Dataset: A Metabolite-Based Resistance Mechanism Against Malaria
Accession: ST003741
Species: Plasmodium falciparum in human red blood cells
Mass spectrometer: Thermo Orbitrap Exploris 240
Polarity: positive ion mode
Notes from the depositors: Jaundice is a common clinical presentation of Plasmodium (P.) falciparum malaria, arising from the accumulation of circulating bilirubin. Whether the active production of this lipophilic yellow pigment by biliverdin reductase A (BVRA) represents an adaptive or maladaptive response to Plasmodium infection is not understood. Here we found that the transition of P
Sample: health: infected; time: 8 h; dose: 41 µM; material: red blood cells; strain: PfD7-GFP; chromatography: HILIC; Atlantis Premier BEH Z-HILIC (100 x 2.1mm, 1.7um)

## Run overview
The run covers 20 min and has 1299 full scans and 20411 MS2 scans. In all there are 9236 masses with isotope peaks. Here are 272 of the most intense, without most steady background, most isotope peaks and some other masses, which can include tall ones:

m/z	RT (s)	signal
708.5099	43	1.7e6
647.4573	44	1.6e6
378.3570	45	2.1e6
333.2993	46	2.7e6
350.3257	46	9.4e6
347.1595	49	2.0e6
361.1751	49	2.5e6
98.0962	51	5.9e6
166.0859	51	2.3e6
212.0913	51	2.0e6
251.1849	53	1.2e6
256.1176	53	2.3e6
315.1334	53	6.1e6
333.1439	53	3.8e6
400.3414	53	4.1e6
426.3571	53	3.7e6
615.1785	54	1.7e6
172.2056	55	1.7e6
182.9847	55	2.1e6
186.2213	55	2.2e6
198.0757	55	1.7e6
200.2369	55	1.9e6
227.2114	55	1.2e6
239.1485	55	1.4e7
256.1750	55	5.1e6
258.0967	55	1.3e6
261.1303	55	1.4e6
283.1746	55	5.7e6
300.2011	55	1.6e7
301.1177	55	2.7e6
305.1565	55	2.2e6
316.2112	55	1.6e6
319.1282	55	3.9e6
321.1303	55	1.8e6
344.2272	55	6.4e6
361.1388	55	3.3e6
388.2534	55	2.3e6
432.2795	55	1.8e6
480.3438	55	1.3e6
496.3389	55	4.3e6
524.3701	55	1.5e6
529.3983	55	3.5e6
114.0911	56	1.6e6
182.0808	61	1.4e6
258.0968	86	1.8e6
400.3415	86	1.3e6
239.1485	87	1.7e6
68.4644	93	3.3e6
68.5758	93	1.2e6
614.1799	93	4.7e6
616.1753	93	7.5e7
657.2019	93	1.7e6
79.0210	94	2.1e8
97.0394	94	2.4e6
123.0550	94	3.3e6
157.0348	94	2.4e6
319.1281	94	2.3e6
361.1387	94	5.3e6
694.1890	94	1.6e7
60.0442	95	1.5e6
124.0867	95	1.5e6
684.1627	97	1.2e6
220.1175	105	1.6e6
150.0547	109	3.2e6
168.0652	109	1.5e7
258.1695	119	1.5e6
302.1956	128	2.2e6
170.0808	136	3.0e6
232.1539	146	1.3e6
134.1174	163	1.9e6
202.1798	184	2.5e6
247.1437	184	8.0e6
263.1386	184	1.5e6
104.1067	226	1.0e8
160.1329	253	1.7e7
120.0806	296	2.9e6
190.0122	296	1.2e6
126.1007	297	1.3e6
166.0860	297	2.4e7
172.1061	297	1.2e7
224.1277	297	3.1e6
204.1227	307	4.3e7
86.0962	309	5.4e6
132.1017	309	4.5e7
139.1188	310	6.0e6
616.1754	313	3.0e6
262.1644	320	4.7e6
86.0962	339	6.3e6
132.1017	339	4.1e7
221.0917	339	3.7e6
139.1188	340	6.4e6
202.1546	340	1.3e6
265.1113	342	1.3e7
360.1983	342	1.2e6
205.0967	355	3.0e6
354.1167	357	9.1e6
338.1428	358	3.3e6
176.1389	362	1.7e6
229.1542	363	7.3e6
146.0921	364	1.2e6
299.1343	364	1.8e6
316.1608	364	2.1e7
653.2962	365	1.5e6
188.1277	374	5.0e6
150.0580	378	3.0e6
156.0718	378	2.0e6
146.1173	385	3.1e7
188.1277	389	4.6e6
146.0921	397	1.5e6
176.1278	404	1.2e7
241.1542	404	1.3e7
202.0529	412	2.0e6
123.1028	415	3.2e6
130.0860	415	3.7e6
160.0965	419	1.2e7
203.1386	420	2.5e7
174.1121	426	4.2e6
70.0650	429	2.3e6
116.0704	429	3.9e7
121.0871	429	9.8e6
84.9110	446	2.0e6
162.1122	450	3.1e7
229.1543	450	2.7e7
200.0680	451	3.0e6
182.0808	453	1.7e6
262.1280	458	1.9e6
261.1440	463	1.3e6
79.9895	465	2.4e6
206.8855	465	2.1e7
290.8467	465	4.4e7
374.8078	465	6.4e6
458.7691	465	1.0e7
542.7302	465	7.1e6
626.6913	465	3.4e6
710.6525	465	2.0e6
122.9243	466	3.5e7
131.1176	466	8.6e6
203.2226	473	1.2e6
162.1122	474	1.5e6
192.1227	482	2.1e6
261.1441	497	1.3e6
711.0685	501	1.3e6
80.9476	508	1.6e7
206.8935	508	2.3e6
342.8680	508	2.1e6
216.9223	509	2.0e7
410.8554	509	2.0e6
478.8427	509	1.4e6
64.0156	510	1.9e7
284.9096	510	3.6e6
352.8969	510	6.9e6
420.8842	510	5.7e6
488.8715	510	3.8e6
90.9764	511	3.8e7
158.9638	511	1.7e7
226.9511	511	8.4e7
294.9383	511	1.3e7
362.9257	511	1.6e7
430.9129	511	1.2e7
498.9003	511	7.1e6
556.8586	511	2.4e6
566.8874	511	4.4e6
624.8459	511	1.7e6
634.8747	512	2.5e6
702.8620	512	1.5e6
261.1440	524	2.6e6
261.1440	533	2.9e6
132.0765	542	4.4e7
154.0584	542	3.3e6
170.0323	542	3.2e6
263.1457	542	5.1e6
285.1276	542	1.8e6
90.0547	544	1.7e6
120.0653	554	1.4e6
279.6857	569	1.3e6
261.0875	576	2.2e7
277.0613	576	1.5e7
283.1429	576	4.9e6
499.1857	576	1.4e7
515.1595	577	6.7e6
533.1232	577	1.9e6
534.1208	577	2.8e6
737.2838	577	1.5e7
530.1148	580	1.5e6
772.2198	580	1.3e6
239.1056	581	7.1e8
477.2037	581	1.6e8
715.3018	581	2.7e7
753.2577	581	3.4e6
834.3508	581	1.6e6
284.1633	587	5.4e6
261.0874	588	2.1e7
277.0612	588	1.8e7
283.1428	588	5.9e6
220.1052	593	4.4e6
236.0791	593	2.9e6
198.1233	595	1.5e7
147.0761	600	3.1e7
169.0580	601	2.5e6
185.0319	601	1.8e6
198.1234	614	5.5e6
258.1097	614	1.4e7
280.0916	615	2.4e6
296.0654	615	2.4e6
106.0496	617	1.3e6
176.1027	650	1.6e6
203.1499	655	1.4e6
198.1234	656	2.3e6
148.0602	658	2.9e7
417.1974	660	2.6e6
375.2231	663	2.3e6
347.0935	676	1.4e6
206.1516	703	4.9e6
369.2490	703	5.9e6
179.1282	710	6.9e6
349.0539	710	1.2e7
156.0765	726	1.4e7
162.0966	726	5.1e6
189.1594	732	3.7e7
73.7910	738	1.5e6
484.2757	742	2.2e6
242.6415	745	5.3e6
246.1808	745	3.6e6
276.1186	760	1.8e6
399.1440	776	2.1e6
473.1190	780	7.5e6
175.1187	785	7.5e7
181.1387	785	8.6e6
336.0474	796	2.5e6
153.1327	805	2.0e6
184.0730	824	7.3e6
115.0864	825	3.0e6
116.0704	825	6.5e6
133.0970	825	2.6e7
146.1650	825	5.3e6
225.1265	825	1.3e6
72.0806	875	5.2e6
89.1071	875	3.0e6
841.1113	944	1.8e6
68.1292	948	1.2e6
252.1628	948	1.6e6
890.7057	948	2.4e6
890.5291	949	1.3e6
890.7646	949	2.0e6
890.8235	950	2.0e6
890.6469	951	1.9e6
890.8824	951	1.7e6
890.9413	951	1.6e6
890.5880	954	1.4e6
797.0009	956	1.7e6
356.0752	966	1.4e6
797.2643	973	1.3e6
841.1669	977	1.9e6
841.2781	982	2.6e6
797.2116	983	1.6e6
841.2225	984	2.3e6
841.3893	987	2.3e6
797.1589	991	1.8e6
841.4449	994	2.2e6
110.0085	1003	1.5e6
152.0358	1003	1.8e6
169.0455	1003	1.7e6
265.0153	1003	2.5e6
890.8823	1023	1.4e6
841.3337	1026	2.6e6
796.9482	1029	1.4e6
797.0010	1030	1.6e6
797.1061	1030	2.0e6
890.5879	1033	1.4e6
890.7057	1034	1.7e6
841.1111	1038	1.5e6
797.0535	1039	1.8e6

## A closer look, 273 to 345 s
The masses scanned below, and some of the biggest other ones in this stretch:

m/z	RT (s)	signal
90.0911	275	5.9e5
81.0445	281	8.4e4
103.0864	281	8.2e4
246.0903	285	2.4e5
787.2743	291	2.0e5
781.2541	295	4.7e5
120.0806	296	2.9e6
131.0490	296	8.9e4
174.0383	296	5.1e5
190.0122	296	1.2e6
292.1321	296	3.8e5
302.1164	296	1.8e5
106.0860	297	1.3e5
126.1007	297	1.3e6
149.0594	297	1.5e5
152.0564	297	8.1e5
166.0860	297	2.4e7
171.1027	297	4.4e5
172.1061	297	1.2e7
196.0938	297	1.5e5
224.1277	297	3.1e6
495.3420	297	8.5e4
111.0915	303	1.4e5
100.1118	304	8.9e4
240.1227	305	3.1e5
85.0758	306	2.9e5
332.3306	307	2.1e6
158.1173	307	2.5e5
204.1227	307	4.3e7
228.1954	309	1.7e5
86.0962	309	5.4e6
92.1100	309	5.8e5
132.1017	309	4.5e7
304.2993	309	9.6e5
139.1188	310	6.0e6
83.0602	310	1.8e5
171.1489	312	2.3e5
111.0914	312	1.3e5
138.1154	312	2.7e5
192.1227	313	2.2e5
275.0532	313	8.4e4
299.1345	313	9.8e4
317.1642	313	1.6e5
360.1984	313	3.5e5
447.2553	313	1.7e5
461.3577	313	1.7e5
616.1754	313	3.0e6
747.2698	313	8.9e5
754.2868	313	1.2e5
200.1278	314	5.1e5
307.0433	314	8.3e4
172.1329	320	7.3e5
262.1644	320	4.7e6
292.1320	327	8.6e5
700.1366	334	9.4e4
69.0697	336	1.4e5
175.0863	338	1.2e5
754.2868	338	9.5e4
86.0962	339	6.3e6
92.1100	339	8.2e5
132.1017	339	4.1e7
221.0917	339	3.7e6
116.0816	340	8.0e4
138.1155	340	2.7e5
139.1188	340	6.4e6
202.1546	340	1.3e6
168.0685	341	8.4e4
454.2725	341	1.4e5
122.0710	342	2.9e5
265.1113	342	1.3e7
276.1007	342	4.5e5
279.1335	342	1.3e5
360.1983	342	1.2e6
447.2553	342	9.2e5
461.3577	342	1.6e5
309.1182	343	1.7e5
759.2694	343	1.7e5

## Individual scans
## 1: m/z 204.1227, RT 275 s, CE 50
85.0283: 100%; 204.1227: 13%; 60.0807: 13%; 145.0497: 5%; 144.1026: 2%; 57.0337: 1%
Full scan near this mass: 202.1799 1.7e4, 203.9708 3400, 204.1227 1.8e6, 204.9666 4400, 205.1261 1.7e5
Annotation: Putatively Acetylcarnitine (C9H17NO4, [M+H]+): CC(=O)OC(CC(=O)[O-])C[N+](C)(C)C. Belongs to Lipids and lipid-like molecules > Fatty Acyls.
Peaks:
m/z 57.0337 C3H5O+
m/z 60.0807 C3H10N+ protonated trimethylamine
m/z 85.0283 C4H5O2+ acylcarnitine marker
m/z 144.1026 C7H14NO2+
m/z 145.0497 C6H9O4+
m/z 204.1227 C9H18NO4+ precursor

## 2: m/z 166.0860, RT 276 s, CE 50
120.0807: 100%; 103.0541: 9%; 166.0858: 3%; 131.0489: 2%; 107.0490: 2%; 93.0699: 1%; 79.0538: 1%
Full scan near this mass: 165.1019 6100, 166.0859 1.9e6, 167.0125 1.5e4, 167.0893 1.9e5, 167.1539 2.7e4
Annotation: [M+H]+ of Phenylalanine (C9H11NO2); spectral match. c1cccc(CC(N)C(=O)O)c1. Compound class: Carboxylic acids and derivatives.
Peaks:
m/z 79.0538 C6H7+
m/z 93.0699 C7H9+
m/z 103.0541 C8H7+
m/z 107.0490 C7H7O+
m/z 120.0807 C8H10N+
m/z 131.0489 C9H7O+
m/z 166.0858 C9H12NO2+ precursor

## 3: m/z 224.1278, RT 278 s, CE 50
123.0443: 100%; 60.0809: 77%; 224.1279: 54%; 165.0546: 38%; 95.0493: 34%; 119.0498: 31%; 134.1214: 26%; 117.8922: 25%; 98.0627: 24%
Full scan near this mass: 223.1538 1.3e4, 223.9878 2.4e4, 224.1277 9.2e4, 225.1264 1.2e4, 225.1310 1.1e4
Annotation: [M]+ of C12H18NO3, probably tyrosine betaine, C[N+](C)(C)C(Cc1ccc(O)cc1)C(=O)O. Estimated probability 0.73. Class: Carboxylic acids and derivatives.
Structure candidates for C12H18NO3 [M]+, most likely first:
tyrosine betaine, C[N+](C)(C)C(Cc1ccc(O)cc1)C(=O)O 73%
other 27%
Peaks:
m/z 60.0809 C3H10N+ protonated trimethylamine
m/z 95.0493 C6H7O+ (*c1ccc(O)cc1)
m/z 119.0498 C8H7O+
m/z 123.0443 C7H7O2+
m/z 165.0546 C9H9O3+ (*C(Cc1ccc(O)cc1)C(=O)O)
m/z 224.1279 C12H18NO3+ precursor

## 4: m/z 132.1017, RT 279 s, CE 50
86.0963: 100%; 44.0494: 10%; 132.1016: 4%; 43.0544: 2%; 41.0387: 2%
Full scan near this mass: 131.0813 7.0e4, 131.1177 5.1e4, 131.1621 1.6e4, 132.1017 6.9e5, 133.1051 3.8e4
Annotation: Likely Leucine, CC(C)CC(N)C(=O)O or a close isomer (C6H13NO2, [M+H]+). Estimated probability 0.82. Class: Carboxylic acids and derivatives.
Peaks:
m/z 44.0494 C2H6N+
m/z 86.0963 C5H12N+
m/z 132.1016 C6H14NO2+ precursor

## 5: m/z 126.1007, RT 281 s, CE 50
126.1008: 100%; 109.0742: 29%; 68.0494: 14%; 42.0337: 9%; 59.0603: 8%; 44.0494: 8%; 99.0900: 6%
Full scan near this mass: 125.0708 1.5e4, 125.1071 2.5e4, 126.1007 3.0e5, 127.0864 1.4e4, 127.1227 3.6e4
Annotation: Losses from the precursor: NH3 to 109.0742, HCN to 99.0900. By mass alone: 68.0494 C4H6N+, 59.0603 C2H7N2+, 44.0494 C2H6N+, 42.0337 C2H4N+.

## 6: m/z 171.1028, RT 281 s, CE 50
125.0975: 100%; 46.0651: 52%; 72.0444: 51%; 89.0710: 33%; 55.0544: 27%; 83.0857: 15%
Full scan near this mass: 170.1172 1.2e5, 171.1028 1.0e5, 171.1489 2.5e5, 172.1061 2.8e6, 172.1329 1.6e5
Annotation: Losses from the precursor: CH2O2 to 125.0975. By mass alone: 83.0857 C6H11+, 55.0544 C4H7+. The spectrum may be mixed.

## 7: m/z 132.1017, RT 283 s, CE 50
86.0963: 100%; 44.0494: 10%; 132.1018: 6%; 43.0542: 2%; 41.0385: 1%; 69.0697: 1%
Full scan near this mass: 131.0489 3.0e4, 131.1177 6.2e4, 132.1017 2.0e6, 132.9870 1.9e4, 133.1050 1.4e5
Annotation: Likely Leucine, CC(C)CC(N)C(=O)O or a close isomer (C6H13NO2, [M+H]+). Estimated probability 0.83.
Peaks:
m/z 44.0494 C2H6N+
m/z 86.0963 C5H12N+
m/z 132.1018 C6H14NO2+ precursor

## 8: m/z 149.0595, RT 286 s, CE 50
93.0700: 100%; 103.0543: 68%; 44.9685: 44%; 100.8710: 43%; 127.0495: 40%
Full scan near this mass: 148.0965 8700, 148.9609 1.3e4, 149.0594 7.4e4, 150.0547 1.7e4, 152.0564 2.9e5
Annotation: Composition C9H9O2+; not identified further. Estimated probability 0.99.
Structure candidates for C9H8O2 [M+H]+, most likely first:
7-methyl-1-benzofuran-3-ol, Cc1cccc2c(O)coc12 16%
1,4a,5,5a-tetrahydrocyclopropa[f][2]benzofuran-3-one, O=C1OCC2=CC3CC3C=C12 4%
other 80%
Peaks:
m/z 93.0700 C7H9+
m/z 103.0543 C8H7+

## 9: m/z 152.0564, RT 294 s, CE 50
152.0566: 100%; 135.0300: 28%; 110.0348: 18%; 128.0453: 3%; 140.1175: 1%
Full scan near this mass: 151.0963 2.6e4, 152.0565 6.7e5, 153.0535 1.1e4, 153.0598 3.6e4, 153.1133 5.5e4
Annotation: Composition C5H6N5O+; not identified further. Estimated probability 1.00. Class: Imidazopyrimidines.
Peaks:
m/z 110.0348 C4H4N3O+
m/z 135.0300 C5H3N4O+
m/z 152.0566 C5H6N5O+ precursor

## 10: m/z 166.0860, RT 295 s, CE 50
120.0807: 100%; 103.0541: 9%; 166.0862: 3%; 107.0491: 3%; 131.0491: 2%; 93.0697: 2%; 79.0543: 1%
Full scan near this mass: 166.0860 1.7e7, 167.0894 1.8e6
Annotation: Phenylalanine, C9H11NO2, [M+H]+, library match (level 2). SMILES c1cccc(CC(N)C(=O)O)c1 Isomers are not excluded.
Peaks:
m/z 79.0543 C6H7+
m/z 93.0697 C7H9+
m/z 103.0541 C8H7+
m/z 107.0491 C7H7O+
m/z 120.0807 C8H10N+
m/z 131.0491 C9H7O+
m/z 166.0862 C9H12NO2+ precursor

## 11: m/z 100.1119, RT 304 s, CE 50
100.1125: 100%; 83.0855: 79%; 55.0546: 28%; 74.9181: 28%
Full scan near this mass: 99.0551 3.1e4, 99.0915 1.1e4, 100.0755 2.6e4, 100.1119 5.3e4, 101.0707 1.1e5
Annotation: Composition C6H14N+; not identified further. Estimated probability 1.00.
Peaks:
m/z 55.0546 C4H7+
m/z 83.0855 C6H11+
m/z 100.1125 C6H14N+ precursor

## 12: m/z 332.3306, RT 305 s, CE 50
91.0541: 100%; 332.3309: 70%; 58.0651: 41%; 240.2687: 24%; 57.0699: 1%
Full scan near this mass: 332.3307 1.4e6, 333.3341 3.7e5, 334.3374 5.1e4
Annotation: [M]+ of C23H42N: Benzyl-dimethyl-tetradecylammonium, CCCCCCCCCCCCCC[N+](C)(C)Cc1ccccc1, or an isomer much like it. Estimated probability 0.97. Class: Benzene and substituted derivatives.
Peaks:
m/z 58.0651 C3H8N+
m/z 91.0541 C7H7+
m/z 240.2687 C16H34N+
m/z 332.3309 C23H42N+ precursor

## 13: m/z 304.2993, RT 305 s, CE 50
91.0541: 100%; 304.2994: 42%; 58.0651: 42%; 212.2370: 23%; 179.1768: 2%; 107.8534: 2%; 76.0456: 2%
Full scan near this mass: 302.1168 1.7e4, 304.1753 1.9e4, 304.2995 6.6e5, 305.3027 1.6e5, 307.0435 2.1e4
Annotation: Composition C21H38N+; not identified further. Estimated probability 1.00. Class: Benzene and substituted derivatives.
Peaks:
m/z 58.0651 C3H8N+
m/z 91.0541 C7H7+
m/z 212.2370 C14H30N+
m/z 304.2994 C21H38N+ precursor

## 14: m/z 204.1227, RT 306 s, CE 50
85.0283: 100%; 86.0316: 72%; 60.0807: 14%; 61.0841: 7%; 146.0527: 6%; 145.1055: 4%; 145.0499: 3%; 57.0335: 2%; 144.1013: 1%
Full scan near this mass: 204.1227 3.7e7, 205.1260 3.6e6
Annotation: Composition C9H18NO4+; not identified further. Estimated probability 1.00. Class: Fatty Acyls.
Peaks:
m/z 60.0807 C3H10N+
m/z 85.0283 C4H5O2+

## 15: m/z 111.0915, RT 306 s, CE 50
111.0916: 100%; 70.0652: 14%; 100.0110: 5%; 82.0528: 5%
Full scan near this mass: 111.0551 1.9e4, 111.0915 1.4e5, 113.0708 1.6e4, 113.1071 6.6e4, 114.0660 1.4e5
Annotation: Composition C6H11N2+; not identified further. Estimated probability 0.99.
Peaks:
m/z 70.0652 C4H8N+
m/z 111.0916 C6H11N2+ precursor

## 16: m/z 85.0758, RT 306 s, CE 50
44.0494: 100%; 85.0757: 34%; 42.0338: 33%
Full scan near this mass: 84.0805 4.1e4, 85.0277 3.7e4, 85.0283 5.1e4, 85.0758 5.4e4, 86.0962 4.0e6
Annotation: Composition C4H9N2+; not identified further. Estimated probability 0.98.
Peaks:
m/z 42.0338 C2H4N+
m/z 44.0494 C2H6N+
m/z 85.0757 C4H9N2+ precursor

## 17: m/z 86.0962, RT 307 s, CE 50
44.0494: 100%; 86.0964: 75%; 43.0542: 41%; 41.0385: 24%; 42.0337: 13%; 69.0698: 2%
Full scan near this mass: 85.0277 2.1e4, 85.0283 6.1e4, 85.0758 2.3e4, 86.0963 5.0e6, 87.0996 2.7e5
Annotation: This mass peaks at the same time as that of scan 4, whose fragments include this mass, so it may be a piece formed before the scan. Without that clue: Composition C5H12N+; not identified further. May be an in-source fragment. Estimated probability 1.00.
Peaks:
m/z 41.0385 C3H5+
m/z 42.0337 C2H4N+
m/z 43.0542 C3H7+
m/z 44.0494 C2H6N+
m/z 86.0964 C5H12N+ precursor

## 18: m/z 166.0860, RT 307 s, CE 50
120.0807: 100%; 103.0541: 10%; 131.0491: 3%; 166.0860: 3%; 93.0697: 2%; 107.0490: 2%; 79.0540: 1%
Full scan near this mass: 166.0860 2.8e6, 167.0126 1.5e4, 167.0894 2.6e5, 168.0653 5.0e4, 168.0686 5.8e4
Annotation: Level 2: Phenylalanine | C9H11NO2 | [M+H]+ | NC(Cc1ccccc1)C(=O)O.
Peaks:
m/z 79.0540 C6H7+
m/z 93.0697 C7H9+
m/z 103.0541 C8H7+
m/z 107.0490 C7H7O+
m/z 120.0807 C8H10N+
m/z 131.0491 C9H7O+
m/z 166.0860 C9H12NO2+ precursor

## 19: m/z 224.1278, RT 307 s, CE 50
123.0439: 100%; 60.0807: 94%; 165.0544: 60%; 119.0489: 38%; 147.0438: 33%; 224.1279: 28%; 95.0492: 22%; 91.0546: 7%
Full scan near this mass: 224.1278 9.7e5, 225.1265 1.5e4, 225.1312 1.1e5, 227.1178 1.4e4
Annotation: Composition C12H18NO3+; not identified further. Estimated probability 1.00. Class: Carboxylic acids and derivatives.
Peaks:
m/z 60.0807 C3H10N+
m/z 91.0546 C7H7+
m/z 95.0492 C6H7O+
m/z 119.0489 C8H7O+
m/z 123.0439 C7H7O2+
m/z 147.0438 C9H7O2+
m/z 165.0544 C9H9O3+
m/z 224.1279 C12H18NO3+ precursor

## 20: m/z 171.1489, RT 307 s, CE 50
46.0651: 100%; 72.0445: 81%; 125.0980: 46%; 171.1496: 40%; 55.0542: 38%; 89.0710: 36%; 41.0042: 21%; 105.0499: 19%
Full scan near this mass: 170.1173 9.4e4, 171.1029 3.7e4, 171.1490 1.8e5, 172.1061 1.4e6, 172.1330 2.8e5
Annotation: C9H19N2O+; most likely C9H18N2O as [M+H]+. No structure assigned. Estimated probability 0.98. Class: Organic carbonic acids and derivatives.
Structure candidates for C9H18N2O [M+H]+, most likely first:
3-Cyclohexyl-1,1-dimethylurea, CN(C)C(=O)NC1CCCCC1 34%
other 66%
Peaks:
m/z 46.0651 C2H8N+
m/z 55.0542 C4H7+
m/z 72.0445 C3H6NO+
m/z 89.0710 C3H9N2O+
m/z 171.1496 C9H19N2O+ precursor

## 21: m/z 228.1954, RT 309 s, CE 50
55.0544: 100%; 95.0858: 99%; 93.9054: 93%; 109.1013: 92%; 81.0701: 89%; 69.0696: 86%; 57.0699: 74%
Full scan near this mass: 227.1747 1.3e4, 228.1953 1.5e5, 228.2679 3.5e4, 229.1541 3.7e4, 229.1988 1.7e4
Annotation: Composition C13H26NO2+; not identified further. Estimated probability 1.00.
Peaks:
m/z 55.0544 C4H7+
m/z 57.0699 C4H9+
m/z 69.0696 C5H9+
m/z 81.0701 C6H9+
m/z 95.0858 C7H11+
m/z 109.1013 C8H13+

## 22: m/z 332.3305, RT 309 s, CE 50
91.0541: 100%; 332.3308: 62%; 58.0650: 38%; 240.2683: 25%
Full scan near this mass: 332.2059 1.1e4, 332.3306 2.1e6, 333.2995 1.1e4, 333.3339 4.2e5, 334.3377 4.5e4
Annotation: [M]+ of C23H42N: Benzyl-dimethyl-tetradecylammonium, CCCCCCCCCCCCCC[N+](C)(C)Cc1ccccc1, or an isomer much like it. Estimated probability 0.97.
Peaks:
m/z 58.0650 C3H8N+
m/z 91.0541 C7H7+
m/z 240.2683 C16H34N+
m/z 332.3308 C23H42N+ precursor

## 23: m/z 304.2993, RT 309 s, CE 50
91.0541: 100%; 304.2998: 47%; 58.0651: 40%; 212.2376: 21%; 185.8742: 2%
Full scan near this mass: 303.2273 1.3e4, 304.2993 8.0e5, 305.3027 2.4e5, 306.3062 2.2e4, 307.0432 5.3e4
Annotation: [M]+ of C21H38N: Benzododecinium, CCCCCCCCCCCC[N+](C)(C)Cc1ccccc1, or an isomer much like it. Estimated probability 0.97. Class: Benzene and substituted derivatives.
Peaks:
m/z 58.0651 C3H8N+
m/z 91.0541 C7H7+
m/z 212.2376 C14H30N+
m/z 304.2998 C21H38N+ precursor

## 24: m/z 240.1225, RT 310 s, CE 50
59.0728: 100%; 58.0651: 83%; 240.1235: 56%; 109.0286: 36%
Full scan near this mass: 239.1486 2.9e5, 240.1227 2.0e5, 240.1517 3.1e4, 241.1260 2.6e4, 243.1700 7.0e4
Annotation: Composition C12H18NO4+; not identified further. Estimated probability 0.98.
Peaks:
m/z 58.0651 C3H8N+
m/z 109.0286 C6H5O2+
m/z 240.1235 C12H18NO4+ precursor

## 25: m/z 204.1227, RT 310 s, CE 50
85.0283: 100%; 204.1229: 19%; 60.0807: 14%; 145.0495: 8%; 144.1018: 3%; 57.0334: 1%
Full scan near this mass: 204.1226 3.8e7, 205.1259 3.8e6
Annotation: Composition C9H18NO4+; not identified further. Estimated probability 1.00. Class: Carboxylic acids and derivatives.
Peaks:
m/z 60.0807 C3H10N+
m/z 85.0283 C4H5O2+
m/z 145.0495 C6H9O4+
m/z 204.1229 C9H18NO4+ precursor

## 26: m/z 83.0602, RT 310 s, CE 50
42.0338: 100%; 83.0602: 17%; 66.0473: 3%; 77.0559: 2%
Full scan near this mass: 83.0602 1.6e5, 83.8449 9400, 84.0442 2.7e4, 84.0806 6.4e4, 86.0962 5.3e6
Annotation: Composition C4H7N2+; not identified further. Estimated probability 1.00.
Peaks:
m/z 42.0338 C2H4N+
m/z 83.0602 C4H7N2+ precursor

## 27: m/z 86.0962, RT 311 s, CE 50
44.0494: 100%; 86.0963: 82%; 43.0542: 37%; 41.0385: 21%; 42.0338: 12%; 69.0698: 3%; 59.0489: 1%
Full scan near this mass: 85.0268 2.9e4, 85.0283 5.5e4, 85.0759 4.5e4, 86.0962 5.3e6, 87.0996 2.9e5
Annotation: This mass peaks at the same time as that of scan 4, which has this ion among its fragments, so it may be a piece broken off in the ion source. Going by this scan only: Composition C5H12N+; not identified further. May be an in-source fragment. Estimated probability 1.00.
Peaks:
m/z 41.0385 C3H5+
m/z 42.0338 C2H4N+
m/z 43.0542 C3H7+
m/z 44.0494 C2H6N+
m/z 86.0963 C5H12N+ precursor

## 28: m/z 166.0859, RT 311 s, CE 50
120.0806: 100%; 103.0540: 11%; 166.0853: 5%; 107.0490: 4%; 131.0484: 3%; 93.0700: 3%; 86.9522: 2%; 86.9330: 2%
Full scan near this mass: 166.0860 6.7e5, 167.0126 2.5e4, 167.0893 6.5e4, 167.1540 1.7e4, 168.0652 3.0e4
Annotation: Level 2: Phenylalanine | C9H11NO2 | [M+H]+ | NC(Cc1ccccc1)C(=O)O Isomers are not excluded. Compound class: Carboxylic acids and derivatives.
Peaks:
m/z 93.0700 C7H9+
m/z 103.0540 C8H7+
m/z 107.0490 C7H7O+
m/z 120.0806 C8H10N+
m/z 131.0484 C9H7O+
m/z 166.0853 C9H12NO2+ precursor

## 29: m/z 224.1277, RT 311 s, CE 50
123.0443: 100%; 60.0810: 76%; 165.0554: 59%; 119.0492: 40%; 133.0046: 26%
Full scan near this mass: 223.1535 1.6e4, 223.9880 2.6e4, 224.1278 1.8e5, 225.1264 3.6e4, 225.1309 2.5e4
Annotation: Composition C12H18NO3+; not identified further. Estimated probability 1.00.
Peaks:
m/z 60.0810 C3H10N+
m/z 119.0492 C8H7O+
m/z 123.0443 C7H7O2+
m/z 165.0554 C9H9O3+

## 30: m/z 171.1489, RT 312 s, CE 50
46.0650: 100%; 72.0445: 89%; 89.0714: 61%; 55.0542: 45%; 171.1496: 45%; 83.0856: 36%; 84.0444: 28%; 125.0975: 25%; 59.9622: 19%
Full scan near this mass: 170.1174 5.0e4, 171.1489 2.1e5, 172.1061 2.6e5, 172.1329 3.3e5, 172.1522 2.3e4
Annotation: 3-Cyclohexyl-1,1-dimethylurea, CN(C)C(=O)NC1CCCCC1; C9H18N2O, [M+H]+. No standard was run. Estimated probability 0.91.
Structure candidates for C9H18N2O [M+H]+, most likely first:
3-Cyclohexyl-1,1-dimethylurea, CN(C)C(=O)NC1CCCCC1 91%
other 9%
Peaks:
m/z 46.0650 C2H8N+
m/z 55.0542 C4H7+
m/z 72.0445 C3H6NO+
m/z 83.0856 C6H11+ (*C1CCCCC1)
m/z 84.0444 C4H6NO+
m/z 89.0714 C3H9N2O+
m/z 171.1496 C9H19N2O+ precursor

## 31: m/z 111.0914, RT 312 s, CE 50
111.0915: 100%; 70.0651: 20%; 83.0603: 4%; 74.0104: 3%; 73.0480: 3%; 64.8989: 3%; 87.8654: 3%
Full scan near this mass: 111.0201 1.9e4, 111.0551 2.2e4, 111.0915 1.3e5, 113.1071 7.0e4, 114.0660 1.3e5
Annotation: Composition C6H11N2+; not identified further. Estimated probability 0.99.
Peaks:
m/z 70.0651 C4H8N+
m/z 83.0603 C4H7N2+
m/z 111.0915 C6H11N2+ precursor

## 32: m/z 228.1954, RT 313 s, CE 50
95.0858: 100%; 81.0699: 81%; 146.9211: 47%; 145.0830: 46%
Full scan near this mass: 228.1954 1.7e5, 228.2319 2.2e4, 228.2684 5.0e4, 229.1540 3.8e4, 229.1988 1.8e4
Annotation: Composition C13H26NO2+; not identified further. Estimated probability 1.00.
Peaks:
m/z 81.0699 C6H9+
m/z 95.0858 C7H11+

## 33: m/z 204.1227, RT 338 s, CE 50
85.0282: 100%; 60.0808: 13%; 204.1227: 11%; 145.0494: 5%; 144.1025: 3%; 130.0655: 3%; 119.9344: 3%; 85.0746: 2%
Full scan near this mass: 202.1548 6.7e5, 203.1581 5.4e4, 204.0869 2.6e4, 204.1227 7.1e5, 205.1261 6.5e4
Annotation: Composition C9H18NO4+; not identified further. Estimated probability 1.00. Class: Carboxylic acids and derivatives.
Peaks:
m/z 60.0808 C3H10N+
m/z 85.0282 C4H5O2+
m/z 145.0494 C6H9O4+
m/z 204.1227 C9H18NO4+ precursor

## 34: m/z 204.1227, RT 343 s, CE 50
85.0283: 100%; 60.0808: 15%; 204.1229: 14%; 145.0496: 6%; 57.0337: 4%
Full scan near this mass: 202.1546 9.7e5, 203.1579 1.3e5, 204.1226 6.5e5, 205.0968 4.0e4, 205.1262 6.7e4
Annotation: Composition C9H18NO4+; not identified further. Estimated probability 1.00. Class: Carboxylic acids and derivatives.
Peaks:
m/z 60.0808 C3H10N+
m/z 85.0283 C4H5O2+
m/z 145.0496 C6H9O4+
m/z 204.1229 C9H18NO4+ precursor

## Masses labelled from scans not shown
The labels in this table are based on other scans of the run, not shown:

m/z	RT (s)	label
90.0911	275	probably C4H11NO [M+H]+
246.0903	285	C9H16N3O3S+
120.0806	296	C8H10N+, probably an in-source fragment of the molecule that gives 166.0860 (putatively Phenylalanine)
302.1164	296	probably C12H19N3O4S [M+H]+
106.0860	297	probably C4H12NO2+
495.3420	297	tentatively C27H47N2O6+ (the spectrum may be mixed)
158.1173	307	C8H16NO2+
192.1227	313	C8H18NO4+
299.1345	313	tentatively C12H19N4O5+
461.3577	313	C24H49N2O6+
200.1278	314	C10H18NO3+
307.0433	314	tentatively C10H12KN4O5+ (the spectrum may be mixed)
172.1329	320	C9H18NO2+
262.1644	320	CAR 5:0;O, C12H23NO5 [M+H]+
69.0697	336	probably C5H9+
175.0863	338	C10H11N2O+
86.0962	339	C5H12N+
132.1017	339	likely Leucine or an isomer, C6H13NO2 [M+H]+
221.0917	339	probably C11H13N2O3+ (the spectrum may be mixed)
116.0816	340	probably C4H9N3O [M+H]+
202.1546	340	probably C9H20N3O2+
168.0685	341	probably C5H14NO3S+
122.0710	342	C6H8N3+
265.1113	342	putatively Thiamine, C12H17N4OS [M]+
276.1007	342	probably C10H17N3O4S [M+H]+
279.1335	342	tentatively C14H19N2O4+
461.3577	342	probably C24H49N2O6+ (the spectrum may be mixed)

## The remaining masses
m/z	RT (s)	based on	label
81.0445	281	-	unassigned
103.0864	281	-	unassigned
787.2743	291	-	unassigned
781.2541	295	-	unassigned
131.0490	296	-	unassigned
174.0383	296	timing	probably [M+Na]+ of the molecule that gives 152.0564 (C5H5N5O)
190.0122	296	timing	probably [M+K]+ of the molecule that gives 152.0564 (C5H5N5O)
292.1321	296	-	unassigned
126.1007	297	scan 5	unassigned
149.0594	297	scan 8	C9H9O2+
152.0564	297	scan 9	C5H6N5O+, which with 174.0383 and 190.0122 fits [M+H]+ of C5H5N5O
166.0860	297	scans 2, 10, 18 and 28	putatively Phenylalanine, C9H11NO2 [M+H]+
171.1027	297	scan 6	unassigned
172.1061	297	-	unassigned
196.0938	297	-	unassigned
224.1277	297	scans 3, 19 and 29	likely tyrosine betaine, C12H18NO3 [M]+
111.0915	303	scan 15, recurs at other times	C6H11N2+ (perhaps background, or a peak's tail)
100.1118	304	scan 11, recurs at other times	C6H14N+ (perhaps background, or a peak's tail)
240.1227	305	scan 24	C12H18NO4+
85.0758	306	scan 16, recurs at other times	C4H9N2+ (perhaps background, or a peak's tail)
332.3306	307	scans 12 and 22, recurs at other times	Benzyl-dimethyl-tetradecylammonium or an isomer, C23H42N [M]+, usually a lab contaminant (perhaps background, or a peak's tail)
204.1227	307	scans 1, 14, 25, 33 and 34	putatively Acetylcarnitine, C9H17NO4 [M+H]+
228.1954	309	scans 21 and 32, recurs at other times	C13H26NO2+ (perhaps background, or a peak's tail)
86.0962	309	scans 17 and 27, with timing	C5H12N+, probably an in-source fragment of the molecule that gives 132.1017 (likely Leucine or an isomer)
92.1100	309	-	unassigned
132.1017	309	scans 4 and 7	likely Leucine or an isomer, C6H13NO2 [M+H]+
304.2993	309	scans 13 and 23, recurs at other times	Benzododecinium or an isomer, C21H38N [M]+, usually a lab contaminant (perhaps background, or a peak's tail)
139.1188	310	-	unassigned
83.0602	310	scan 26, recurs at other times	C4H7N2+ (perhaps background, or a peak's tail)
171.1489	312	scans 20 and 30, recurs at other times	3-Cyclohexyl-1,1-dimethylurea, C9H18N2O [M+H]+ (perhaps background, or a peak's tail)
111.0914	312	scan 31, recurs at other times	C6H11N2+ (perhaps background, or a peak's tail)
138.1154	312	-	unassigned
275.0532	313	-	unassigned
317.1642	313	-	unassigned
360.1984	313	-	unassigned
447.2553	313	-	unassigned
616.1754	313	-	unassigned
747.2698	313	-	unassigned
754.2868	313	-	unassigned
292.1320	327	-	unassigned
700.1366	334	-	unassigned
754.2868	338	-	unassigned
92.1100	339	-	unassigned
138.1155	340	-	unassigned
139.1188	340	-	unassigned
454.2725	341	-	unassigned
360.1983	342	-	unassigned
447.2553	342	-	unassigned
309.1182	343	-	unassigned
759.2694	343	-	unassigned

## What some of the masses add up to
- At 297 s, 2 masses probably come from one molecule, putatively Phenylalanine (C9H11NO2): 166.0860 [M+H]+ and 120.0806 fragment.
- At 297 s, 3 masses probably come from one molecule, C5H5N5O: 152.0564 [M+H]+, 174.0383 [M+Na]+ and 190.0122 [M+K]+.
- At 309 s, 2 masses probably come from one molecule, likely Leucine or an isomer (C6H13NO2): 132.1017 [M+H]+ and 86.0962 fragment.